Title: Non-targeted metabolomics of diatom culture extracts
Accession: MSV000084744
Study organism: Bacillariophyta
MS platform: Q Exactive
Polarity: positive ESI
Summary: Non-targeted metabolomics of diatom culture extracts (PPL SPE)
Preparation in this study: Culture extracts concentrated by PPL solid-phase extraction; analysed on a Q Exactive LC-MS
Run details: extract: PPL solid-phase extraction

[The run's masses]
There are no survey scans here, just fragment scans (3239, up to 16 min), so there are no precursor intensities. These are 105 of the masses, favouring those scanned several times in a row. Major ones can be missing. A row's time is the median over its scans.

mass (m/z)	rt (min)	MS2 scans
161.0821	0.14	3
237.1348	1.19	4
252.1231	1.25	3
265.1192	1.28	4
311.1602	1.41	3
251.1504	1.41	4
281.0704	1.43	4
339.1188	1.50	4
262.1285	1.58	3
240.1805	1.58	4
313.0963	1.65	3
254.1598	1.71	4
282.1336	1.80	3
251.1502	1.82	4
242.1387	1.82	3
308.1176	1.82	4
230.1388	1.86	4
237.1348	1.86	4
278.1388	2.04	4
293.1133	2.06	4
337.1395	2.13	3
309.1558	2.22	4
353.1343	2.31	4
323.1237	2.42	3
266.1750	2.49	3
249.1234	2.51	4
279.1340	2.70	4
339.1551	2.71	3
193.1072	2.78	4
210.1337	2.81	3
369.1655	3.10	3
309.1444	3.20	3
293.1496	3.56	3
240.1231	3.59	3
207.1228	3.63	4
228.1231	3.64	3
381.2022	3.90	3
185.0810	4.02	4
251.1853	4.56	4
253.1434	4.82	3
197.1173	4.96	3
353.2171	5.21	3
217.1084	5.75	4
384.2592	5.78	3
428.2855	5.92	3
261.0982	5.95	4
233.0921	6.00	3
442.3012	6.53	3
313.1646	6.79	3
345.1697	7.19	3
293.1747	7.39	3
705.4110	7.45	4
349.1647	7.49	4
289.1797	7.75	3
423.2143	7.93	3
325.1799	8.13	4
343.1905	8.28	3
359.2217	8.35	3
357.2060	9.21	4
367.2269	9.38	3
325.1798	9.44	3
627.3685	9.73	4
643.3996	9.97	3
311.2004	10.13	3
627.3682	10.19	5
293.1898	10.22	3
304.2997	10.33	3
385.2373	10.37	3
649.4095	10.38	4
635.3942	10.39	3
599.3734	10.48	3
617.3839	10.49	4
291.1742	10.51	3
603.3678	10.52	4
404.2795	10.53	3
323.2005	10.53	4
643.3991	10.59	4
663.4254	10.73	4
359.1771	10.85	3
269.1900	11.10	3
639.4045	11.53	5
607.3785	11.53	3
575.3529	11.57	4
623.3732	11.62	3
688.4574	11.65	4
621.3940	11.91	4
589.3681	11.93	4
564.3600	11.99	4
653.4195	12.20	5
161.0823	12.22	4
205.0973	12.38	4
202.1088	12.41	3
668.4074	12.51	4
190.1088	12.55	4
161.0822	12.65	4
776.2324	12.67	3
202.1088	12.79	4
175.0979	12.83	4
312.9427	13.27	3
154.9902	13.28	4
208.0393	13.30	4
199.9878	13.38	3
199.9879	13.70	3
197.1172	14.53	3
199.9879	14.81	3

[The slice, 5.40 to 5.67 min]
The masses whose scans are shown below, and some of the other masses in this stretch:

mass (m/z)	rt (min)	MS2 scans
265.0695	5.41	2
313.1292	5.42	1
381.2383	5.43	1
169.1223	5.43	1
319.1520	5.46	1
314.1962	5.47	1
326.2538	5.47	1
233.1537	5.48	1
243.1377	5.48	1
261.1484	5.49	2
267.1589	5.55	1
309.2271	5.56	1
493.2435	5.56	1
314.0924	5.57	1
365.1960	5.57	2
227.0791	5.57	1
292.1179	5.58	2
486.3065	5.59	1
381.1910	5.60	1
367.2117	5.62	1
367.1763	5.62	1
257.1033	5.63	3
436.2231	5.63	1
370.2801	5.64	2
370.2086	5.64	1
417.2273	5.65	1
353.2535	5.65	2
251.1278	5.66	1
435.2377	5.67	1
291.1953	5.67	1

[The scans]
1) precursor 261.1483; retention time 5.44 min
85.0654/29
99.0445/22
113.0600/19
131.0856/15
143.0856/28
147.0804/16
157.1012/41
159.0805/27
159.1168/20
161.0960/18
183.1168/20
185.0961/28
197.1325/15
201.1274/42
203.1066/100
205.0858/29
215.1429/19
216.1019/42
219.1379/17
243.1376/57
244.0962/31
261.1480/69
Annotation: Ion formula C16H21O3+; adduct and structure open. Confidence 1.00.
Assigned peaks:
  85.0654 C5H9O+ (C11H12O2 lost)
  99.0445 C5H7O2+ (C11H14O lost)
  113.0600 C6H9O2+ (C10H12O lost)
  131.0856 C10H11+ (C6H10O3 lost)
  143.0856 C11H11+ (C5H10O3 lost)
  147.0804 C10H11O+ (C6H10O2 lost)
  157.1012 C12H13+ (C4H8O3 lost)
  159.0805 C11H11O+ (C5H10O2 lost)
  159.1168 C12H15+ (C4H6O3 lost)
  161.0960 C11H13O+ (C5H8O2 lost)
  183.1168 C14H15+ (C2H6O3 lost)
  185.0961 C13H13O+ (C3H8O2 lost)
  197.1325 C15H17+ (CH2O2 + H2O lost)
  201.1274 C14H17O+ (C2H4O2 lost)
  203.1066 C13H15O2+ (C3H6O lost)
  205.0858 C12H13O3+ (C4H8 lost)
  215.1429 C15H19O+ (CH2O2 lost)
  219.1379 C14H19O2+ (C2H2O lost)
  243.1376 C16H19O2+ (H2O lost)
  261.1480 C16H21O3+ precursor

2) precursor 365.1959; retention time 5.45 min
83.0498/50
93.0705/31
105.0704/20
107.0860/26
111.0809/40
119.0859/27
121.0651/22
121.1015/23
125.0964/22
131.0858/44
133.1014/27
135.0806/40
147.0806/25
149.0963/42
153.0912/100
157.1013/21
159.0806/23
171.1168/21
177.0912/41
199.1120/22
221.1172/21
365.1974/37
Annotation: C20H29O6+; most likely C20H28O6 as [M+H]+. No structure assigned. Confidence 0.85.
Assigned peaks:
  83.0498 C5H7O+
  93.0705 C7H9+
  105.0704 C8H9+
  107.0860 C8H11+
  111.0809 C7H11O+
  119.0859 C9H11+
  121.0651 C8H9O+
  125.0964 C8H13O+
  131.0858 C10H11+
  147.0806 C10H11O+
  153.0912 C9H13O2+
  157.1013 C12H13+
  159.0806 C11H11O+
  171.1168 C13H15+ (C7H14O6 lost)
  177.0912 C11H13O2+ (C9H16O4 lost)
  199.1120 C14H15O+ (C6H14O5 lost)
  221.1172 C13H17O3+ (C7H12O3 lost)
  365.1974 C20H29O6+ precursor

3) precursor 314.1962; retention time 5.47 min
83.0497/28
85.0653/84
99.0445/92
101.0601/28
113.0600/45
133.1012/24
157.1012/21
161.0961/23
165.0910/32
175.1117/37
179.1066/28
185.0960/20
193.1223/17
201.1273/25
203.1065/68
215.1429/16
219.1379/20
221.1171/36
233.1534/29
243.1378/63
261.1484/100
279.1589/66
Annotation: C16H28NO5+; most likely C16H24O5 as [M+NH4]+. No structure assigned. Confidence 0.99.
Assigned peaks:
  83.0497 C5H7O+
  85.0653 C5H9O+
  99.0445 C5H7O2+
  101.0601 C5H9O2+
  113.0600 C6H9O2+
  157.1012 C12H13+
  161.0961 C11H13O+
  165.0910 C10H13O2+ (C6H15NO3 lost)
  179.1066 C11H15O2+ (C5H13NO3 lost)
  185.0960 C13H13O+
  193.1223 C12H17O2+ (C4H11NO3 lost)
  201.1273 C14H17O+
  203.1065 C13H15O2+
  215.1429 C15H19O+
  219.1379 C14H19O2+
  221.1171 C13H17O3+
  233.1534 C15H21O2+
  243.1378 C16H19O2+
  261.1484 C16H21O3+ (2 H2O + NH3 lost)
  279.1589 C16H23O4+ (H2O + NH3 lost)

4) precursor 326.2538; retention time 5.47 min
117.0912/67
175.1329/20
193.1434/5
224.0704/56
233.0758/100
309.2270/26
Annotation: C15H36NO6+; most likely C15H32O6 as [M+NH4]+. No structure assigned. Much of the strong signal is not assigned to this ion.

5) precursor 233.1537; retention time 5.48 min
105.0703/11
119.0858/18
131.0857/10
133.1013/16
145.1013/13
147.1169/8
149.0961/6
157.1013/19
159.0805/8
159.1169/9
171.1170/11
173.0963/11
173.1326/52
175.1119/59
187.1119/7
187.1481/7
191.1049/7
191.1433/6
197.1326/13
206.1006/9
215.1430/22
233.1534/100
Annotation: Ion formula C15H21O2+; adduct and structure open. Confidence 1.00.
Assigned peaks:
  105.0703 C8H9+ (C7H12O2 lost)
  119.0858 C9H11+ (C6H10O2 lost)
  131.0857 C10H11+ (C5H10O2 lost)
  147.1169 C11H15+ (C4H6O2 lost)
  157.1013 C12H13+ (C3H8O2 lost)
  159.0805 C11H11O+ (C4H10O lost)
  159.1169 C12H15+ (C3H6O2 lost)
  171.1170 C13H15+ (C2H6O2 lost)
  173.0963 C12H13O+ (C3H8O lost)
  173.1326 C13H17+ (C2H4O2 lost)
  175.1119 C12H15O+ (C3H6O lost)
  187.1119 C13H15O+ (C2H6O lost)
  187.1481 C14H19+ (CH2O2 lost)
  191.1433 C13H19O+ (C2H2O lost)
  197.1326 C15H17+ (2 H2O lost)
  215.1430 C15H19O+ (H2O lost)
  233.1534 C15H21O2+ precursor

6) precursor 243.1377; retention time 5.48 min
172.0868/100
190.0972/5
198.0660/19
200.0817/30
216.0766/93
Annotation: Best ion formula, uncertain: C16H19O2+. Another ion of the same compound would help confirm this.

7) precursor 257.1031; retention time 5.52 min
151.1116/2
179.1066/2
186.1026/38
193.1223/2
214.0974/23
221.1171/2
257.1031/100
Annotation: Tentatively Lumiflavin, Cc1cc2nc3c(O)nc(=O)nc-3n(C)c2cc1C or a related isomer (C13H12N4O2, [M+H]+). Confidence 0.50.
Assigned peaks:
  186.1026 C11H12N3+ (C2HNO2 lost)
  214.0974 C12H12N3O+ (HNCO lost)
  257.1031 C13H13N4O2+ precursor

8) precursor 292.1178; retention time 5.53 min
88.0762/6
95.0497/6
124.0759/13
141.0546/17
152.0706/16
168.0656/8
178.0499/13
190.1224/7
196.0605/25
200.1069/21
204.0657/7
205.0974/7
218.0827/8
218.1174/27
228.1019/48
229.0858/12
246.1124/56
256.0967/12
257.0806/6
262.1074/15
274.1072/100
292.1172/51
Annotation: C15H18NO5+; most likely C15H17NO5 as [M+H]+. No structure assigned. Confidence 0.85.
Assigned peaks:
  88.0762 C4H10NO+
  95.0497 C6H7O+ (C9H11NO4 lost)
  124.0759 C7H10NO+ (C8H8O4 lost)
  141.0546 C7H9O3+ (C8H9NO2 lost)
  152.0706 C8H10NO2+ (C7H8O3 lost)
  168.0656 C8H10NO3+ (C7H8O2 lost)
  178.0499 C9H8NO3+ (C6H10O2 lost)
  190.1224 C12H16NO+ (C3H2O4 lost)
  196.0605 C9H10NO4+ (C6H8O lost)
  200.1069 C13H14NO+ (C2H4O4 lost)
  204.0657 C11H10NO3+ (C4H8O2 lost)
  218.1174 C13H16NO2+ (C2H2O3 lost)
  228.1019 C14H14NO2+ (CH2O2 + H2O lost)
  229.0858 C14H13O3+ (CH5NO2 lost)
  246.1124 C14H16NO3+ (CH2O2 lost)
  256.0967 C15H14NO3+ (2 H2O lost)
  257.0806 C15H13O4+ (H2O + NH3 lost)
  262.1074 C14H16NO4+ (CH2O lost)
  274.1072 C15H16NO4+ (H2O lost)
  292.1172 C15H18NO5+ precursor

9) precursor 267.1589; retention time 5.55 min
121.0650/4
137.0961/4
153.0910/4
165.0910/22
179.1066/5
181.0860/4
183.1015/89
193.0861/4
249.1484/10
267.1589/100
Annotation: Ion formula C15H23O4+; adduct and structure open. Confidence 1.00.
Assigned peaks:
  121.0650 C8H9O+ (C7H14O3 lost)
  137.0961 C9H13O+ (C6H10O3 lost)
  153.0910 C9H13O2+ (C6H10O2 lost)
  165.0910 C10H13O2+ (C5H10O2 lost)
  179.1066 C11H15O2+ (C4H8O2 lost)
  181.0860 C10H13O3+ (C5H10O lost)
  183.1015 C10H15O3+ (C5H8O lost)
  193.0861 C11H13O3+ (C4H10O lost)
  249.1484 C15H21O3+ (H2O lost)
  267.1589 C15H23O4+ precursor

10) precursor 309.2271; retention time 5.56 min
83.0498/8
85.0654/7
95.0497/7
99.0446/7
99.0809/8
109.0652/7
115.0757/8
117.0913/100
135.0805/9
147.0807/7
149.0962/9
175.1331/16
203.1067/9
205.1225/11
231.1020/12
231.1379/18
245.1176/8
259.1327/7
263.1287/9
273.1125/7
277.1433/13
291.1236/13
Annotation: Best ion formula, uncertain: C15H33O6+. Confidence 0.56.
Structure candidates for C15H32O6 [M+H]+, most likely first:
  PPG (5), CC(O)COC(C)COC(C)COC(C)COC(C)CO, p=0.13
  not listed, p=0.87
Assigned peaks:
  83.0498 C5H7O+
  85.0654 C5H9O+
  95.0497 C6H7O+
  99.0446 C5H7O2+
  99.0809 C6H11O+
  109.0652 C7H9O+
  115.0757 C6H11O2+
  117.0913 C6H13O2+ (C9H20O4 lost)
  147.0807 C10H11O+
  175.1331 C9H19O3+ (C6H14O3 lost)

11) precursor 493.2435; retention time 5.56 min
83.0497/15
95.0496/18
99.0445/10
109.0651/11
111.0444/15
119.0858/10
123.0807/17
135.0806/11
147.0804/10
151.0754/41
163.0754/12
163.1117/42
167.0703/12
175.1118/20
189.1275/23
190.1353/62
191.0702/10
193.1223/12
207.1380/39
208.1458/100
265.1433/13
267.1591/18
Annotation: Ion formula C26H37O9+; adduct and structure open. Confidence 0.92.
Assigned peaks:
  83.0497 C5H7O+
  95.0496 C6H7O+
  99.0445 C5H7O2+
  109.0651 C7H9O+
  111.0444 C6H7O2+
  119.0858 C9H11+
  147.0804 C10H11O+
  151.0754 C9H11O2+
  163.0754 C10H11O2+
  163.1117 C11H15O+
  167.0703 C9H11O3+
  175.1118 C12H15O+
  189.1275 C13H17O+
  190.1353 C13H18O+•
  191.0702 C11H11O3+
  193.1223 C12H17O2+
  207.1380 C13H19O2+
  208.1458 C13H20O2+•
  265.1433 C15H21O4+
  267.1591 C15H23O4+

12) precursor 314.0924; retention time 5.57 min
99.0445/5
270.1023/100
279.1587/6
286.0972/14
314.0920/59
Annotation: Precursor loses CO to 286.0972, CO2 to 270.1023.

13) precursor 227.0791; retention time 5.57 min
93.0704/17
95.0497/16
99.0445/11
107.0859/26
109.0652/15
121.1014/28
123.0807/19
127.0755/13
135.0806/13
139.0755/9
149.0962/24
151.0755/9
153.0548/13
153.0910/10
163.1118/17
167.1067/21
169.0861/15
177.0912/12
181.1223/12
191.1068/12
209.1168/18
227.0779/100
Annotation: Ion formula C11H12N2NaO2+; adduct and structure open. Another ion of the same compound would help confirm this. Confidence 0.96.
Assigned peaks:
  93.0704 C7H9+ (C4H3N2NaO2 lost)
  95.0497 C6H7O+ (C5H5N2NaO lost)
  99.0445 C5H7O2+ (C6H5N2Na lost)
  107.0859 C8H11+ (C3HN2NaO2 lost)
  109.0652 C7H9O+ (C4H3N2NaO lost)
  127.0755 C7H11O2+ (C4HN2Na lost)
  139.0755 C8H11O2+ (C3HN2Na lost)
  151.0755 C9H11O2+ (C2HN2Na lost)
  153.0548 C9H8NNa+•
  169.0861 C10H12NNa+•
  227.0779 C11H12N2NaO2+ precursor

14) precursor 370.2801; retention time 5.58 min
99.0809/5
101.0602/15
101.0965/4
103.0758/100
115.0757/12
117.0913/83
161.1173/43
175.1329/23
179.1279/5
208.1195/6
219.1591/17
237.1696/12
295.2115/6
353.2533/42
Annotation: C17H40NO7+; most likely C17H36O7 as [M+NH4]+. No structure assigned. Confidence 0.98. Likely class: Organooxygen compounds.
Structure candidates for C17H36O7 [M+NH4]+, most likely first:
  CC(O)COC(C)COC(C)COC(C)COC(C)COCCO (in silico), p=0.07
  OCCCOCCCOCCCOCCCOCCOCCCO (in silico), p=0.03
  not listed, p=0.90
Assigned peaks:
  99.0809 C6H11O+
  101.0602 C5H9O2+
  101.0965 C6H13O+
  103.0758 C5H11O2+
  115.0757 C6H11O2+
  117.0913 C6H13O2+
  161.1173 C8H17O3+
  175.1329 C9H19O3+
  179.1279 C8H19O4+ (C9H21NO3 lost)
  237.1696 C11H25O5+ (C6H15NO2 lost)
  295.2115 C14H31O6+ (C3H9NO lost)
  353.2533 C17H37O7+ (NH3 lost)

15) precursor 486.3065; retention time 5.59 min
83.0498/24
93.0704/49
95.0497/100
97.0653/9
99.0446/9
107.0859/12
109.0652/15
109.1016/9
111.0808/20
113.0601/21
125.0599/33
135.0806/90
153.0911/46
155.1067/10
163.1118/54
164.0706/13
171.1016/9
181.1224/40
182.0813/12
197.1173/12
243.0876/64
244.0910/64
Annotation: Ion formula C25H44NO8+; adduct and structure open. Confidence 0.98.
Assigned peaks:
  83.0498 C5H7O+
  93.0704 C7H9+
  95.0497 C6H7O+
  97.0653 C6H9O+
  99.0446 C5H7O2+
  107.0859 C8H11+
  109.0652 C7H9O+
  109.1016 C8H13+
  111.0808 C7H11O+
  113.0601 C6H9O2+
  125.0599 C7H9O2+
  153.0911 C9H13O2+
  155.1067 C9H15O2+
  163.1118 C11H15O+
  164.0706 C9H10NO2+
  171.1016 C9H15O3+
  181.1224 C11H17O2+
  182.0813 C9H12NO3+
  197.1173 C11H17O3+

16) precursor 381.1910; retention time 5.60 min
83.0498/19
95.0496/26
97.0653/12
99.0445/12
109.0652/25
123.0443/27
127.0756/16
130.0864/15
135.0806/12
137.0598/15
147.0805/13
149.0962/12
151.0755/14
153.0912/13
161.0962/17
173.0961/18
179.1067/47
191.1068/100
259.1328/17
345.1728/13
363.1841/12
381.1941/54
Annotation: Small ions: 153.0912 C9H13O2+, 151.0755 C9H11O2+, 137.0598 C8H9O2+, 130.0864 C6H12NO2+, 127.0756 C7H11O2+, 123.0443 C7H7O2+, 109.0652 C7H9O+, 99.0445 C5H7O2+, 97.0653 C6H9O+.

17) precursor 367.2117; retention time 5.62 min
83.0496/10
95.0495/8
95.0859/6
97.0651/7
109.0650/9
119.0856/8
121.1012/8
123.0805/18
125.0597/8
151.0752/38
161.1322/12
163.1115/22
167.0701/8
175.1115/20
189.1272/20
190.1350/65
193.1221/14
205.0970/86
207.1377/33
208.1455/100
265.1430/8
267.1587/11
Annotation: C20H31O6+; most likely C20H30O6 as [M+H]+. No structure assigned. Confidence 0.86.
Assigned peaks:
  83.0496 C5H7O+
  95.0495 C6H7O+
  95.0859 C7H11+
  97.0651 C6H9O+
  109.0650 C7H9O+
  119.0856 C9H11+
  125.0597 C7H9O2+
  151.0752 C9H11O2+
  161.1322 C12H17+
  163.1115 C11H15O+
  167.0701 C9H11O3+
  175.1115 C12H15O+ (C8H16O5 lost)
  189.1272 C13H17O+ (C7H14O5 lost)
  190.1350 C13H18O+•
  193.1221 C12H17O2+ (C8H14O4 lost)
  207.1377 C13H19O2+ (C7H12O4 lost)
  208.1455 C13H20O2+•
  265.1430 C15H21O4+ (C5H10O2 lost)
  267.1587 C15H23O4+ (C5H8O2 lost)

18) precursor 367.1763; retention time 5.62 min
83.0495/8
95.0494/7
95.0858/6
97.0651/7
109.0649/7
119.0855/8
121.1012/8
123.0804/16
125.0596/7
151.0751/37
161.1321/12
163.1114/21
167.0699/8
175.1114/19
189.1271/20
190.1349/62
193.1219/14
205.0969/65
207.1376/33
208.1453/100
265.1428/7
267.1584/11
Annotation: Formula candidates: C20H23N4O3+ 0.62. If right, neutral C20H22N4O3, [M+H]+. If C20H23N4O3+: peaks explained: 208.1453 C11H18N3O+, 207.1376 C13H19O2+, 205.0969 C11H13N2O2+, 193.1219 C12H17O2+, 189.1271 C13H17O+, 175.1114 C12H15O+, 167.0699 C9H11O3+, 163.1114 C11H15O+, 161.1321 C12H17+, 151.0751 C9H11O2+, 125.0596 C7H9O2+, 119.0855 C9H11+, 109.0649 C7H9O+, 97.0651 C6H9O+, 95.0858 C7H11+, 95.0494 C6H7O+, 83.0495 C5H7O+.

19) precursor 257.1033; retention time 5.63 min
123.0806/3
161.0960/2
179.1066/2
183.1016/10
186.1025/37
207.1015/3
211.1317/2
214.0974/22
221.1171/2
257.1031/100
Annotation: Tentatively Lumiflavin, Cc1cc2nc3c(O)nc(=O)nc-3n(C)c2cc1C or a related isomer (C13H12N4O2, [M+H]+). Confidence 0.50.
Assigned peaks:
  161.0960 C11H13O+ (C2N4O lost)
  186.1025 C11H12N3+ (C2HNO2 lost)
  214.0974 C12H12N3O+ (HNCO lost)
  257.1031 C13H13N4O2+ precursor

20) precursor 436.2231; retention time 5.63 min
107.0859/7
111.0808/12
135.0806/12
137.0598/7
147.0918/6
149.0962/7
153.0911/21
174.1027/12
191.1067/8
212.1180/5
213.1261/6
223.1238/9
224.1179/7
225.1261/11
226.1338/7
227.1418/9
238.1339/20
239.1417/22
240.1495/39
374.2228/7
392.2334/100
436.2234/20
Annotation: Best formula C25H29N3O4 as [M+H]+; not identified further.
Assigned peaks:
  107.0859 C8H11+
  111.0808 C7H11O+
  137.0598 C8H9O2+
  147.0918 C9H11N2+
  153.0911 C9H13O2+
  174.1027 C10H12N3+
  191.1067 C12H15O2+
  212.1180 C13H14N3+
  223.1238 C15H15N2+
  224.1179 C14H14N3+
  225.1261 C14H15N3+•
  226.1338 C14H16N3+
  238.1339 C15H16N3+ (C10H14O4 lost)
  239.1417 C15H17N3+•
  240.1495 C15H18N3+ (C10H12O4 lost)
  374.2228 C24H28N3O+ (CH2O3 lost)
  392.2334 C24H30N3O2+ (CO2 lost)
  436.2234 C25H30N3O4+ precursor

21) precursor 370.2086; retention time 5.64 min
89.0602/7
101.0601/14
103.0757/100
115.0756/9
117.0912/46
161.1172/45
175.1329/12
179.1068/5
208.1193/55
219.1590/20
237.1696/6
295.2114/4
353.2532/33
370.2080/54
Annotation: Small ions: 161.1172 C8H17O3+, 117.0912 C6H13O2+, 115.0756 C6H11O2+, 103.0757 C5H11O2+, 101.0601 C5H9O2+.

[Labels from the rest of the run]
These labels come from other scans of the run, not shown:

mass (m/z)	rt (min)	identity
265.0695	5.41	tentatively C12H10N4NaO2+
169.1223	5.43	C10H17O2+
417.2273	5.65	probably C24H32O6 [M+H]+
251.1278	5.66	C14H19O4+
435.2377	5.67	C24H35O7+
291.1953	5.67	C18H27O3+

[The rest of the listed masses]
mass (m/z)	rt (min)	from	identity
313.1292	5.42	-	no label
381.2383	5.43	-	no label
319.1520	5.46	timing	probably [M+Na]+ of the molecule that gives 314.1962 (C16H24O5)
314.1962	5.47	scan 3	probably C16H24O5 [M+NH4]+
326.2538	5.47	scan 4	probably C15H32O6 [M+NH4]+ (the spectrum may be mixed)
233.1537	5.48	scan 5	C15H21O2+
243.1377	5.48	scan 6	tentatively C16H19O2+
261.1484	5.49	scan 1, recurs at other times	C16H21O3+ (perhaps background, or a peak's tail)
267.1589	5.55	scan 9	C15H23O4+
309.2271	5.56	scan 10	tentatively C15H33O6+
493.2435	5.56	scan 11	C26H37O9+
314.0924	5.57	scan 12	no label
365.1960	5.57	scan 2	probably C20H28O6 [M+H]+
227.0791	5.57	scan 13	probably C11H12N2NaO2+
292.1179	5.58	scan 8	probably C15H17NO5 [M+H]+
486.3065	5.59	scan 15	C25H44NO8+
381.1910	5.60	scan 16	no label
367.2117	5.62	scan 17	probably C20H30O6 [M+H]+
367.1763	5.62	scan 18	no label
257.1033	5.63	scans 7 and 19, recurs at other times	tentatively Lumiflavin or an isomer, C13H12N4O2 [M+H]+ (perhaps background, or a peak's tail)
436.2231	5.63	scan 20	probably C25H29N3O4 [M+H]+
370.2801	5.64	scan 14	probably C17H36O7 [M+NH4]+
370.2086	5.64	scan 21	no label
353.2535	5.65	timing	probably [M+H]+ of the molecule that gives 370.2801 (C17H36O7)

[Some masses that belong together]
- At 5.47 min, 2 masses probably come from one molecule, C16H24O5: 314.1962 [M+NH4]+ and 319.1520 [M+Na]+.
- At 5.64 min, 2 masses probably come from one molecule, C17H36O7: 370.2801 [M+NH4]+ and 353.2535 [M+H]+.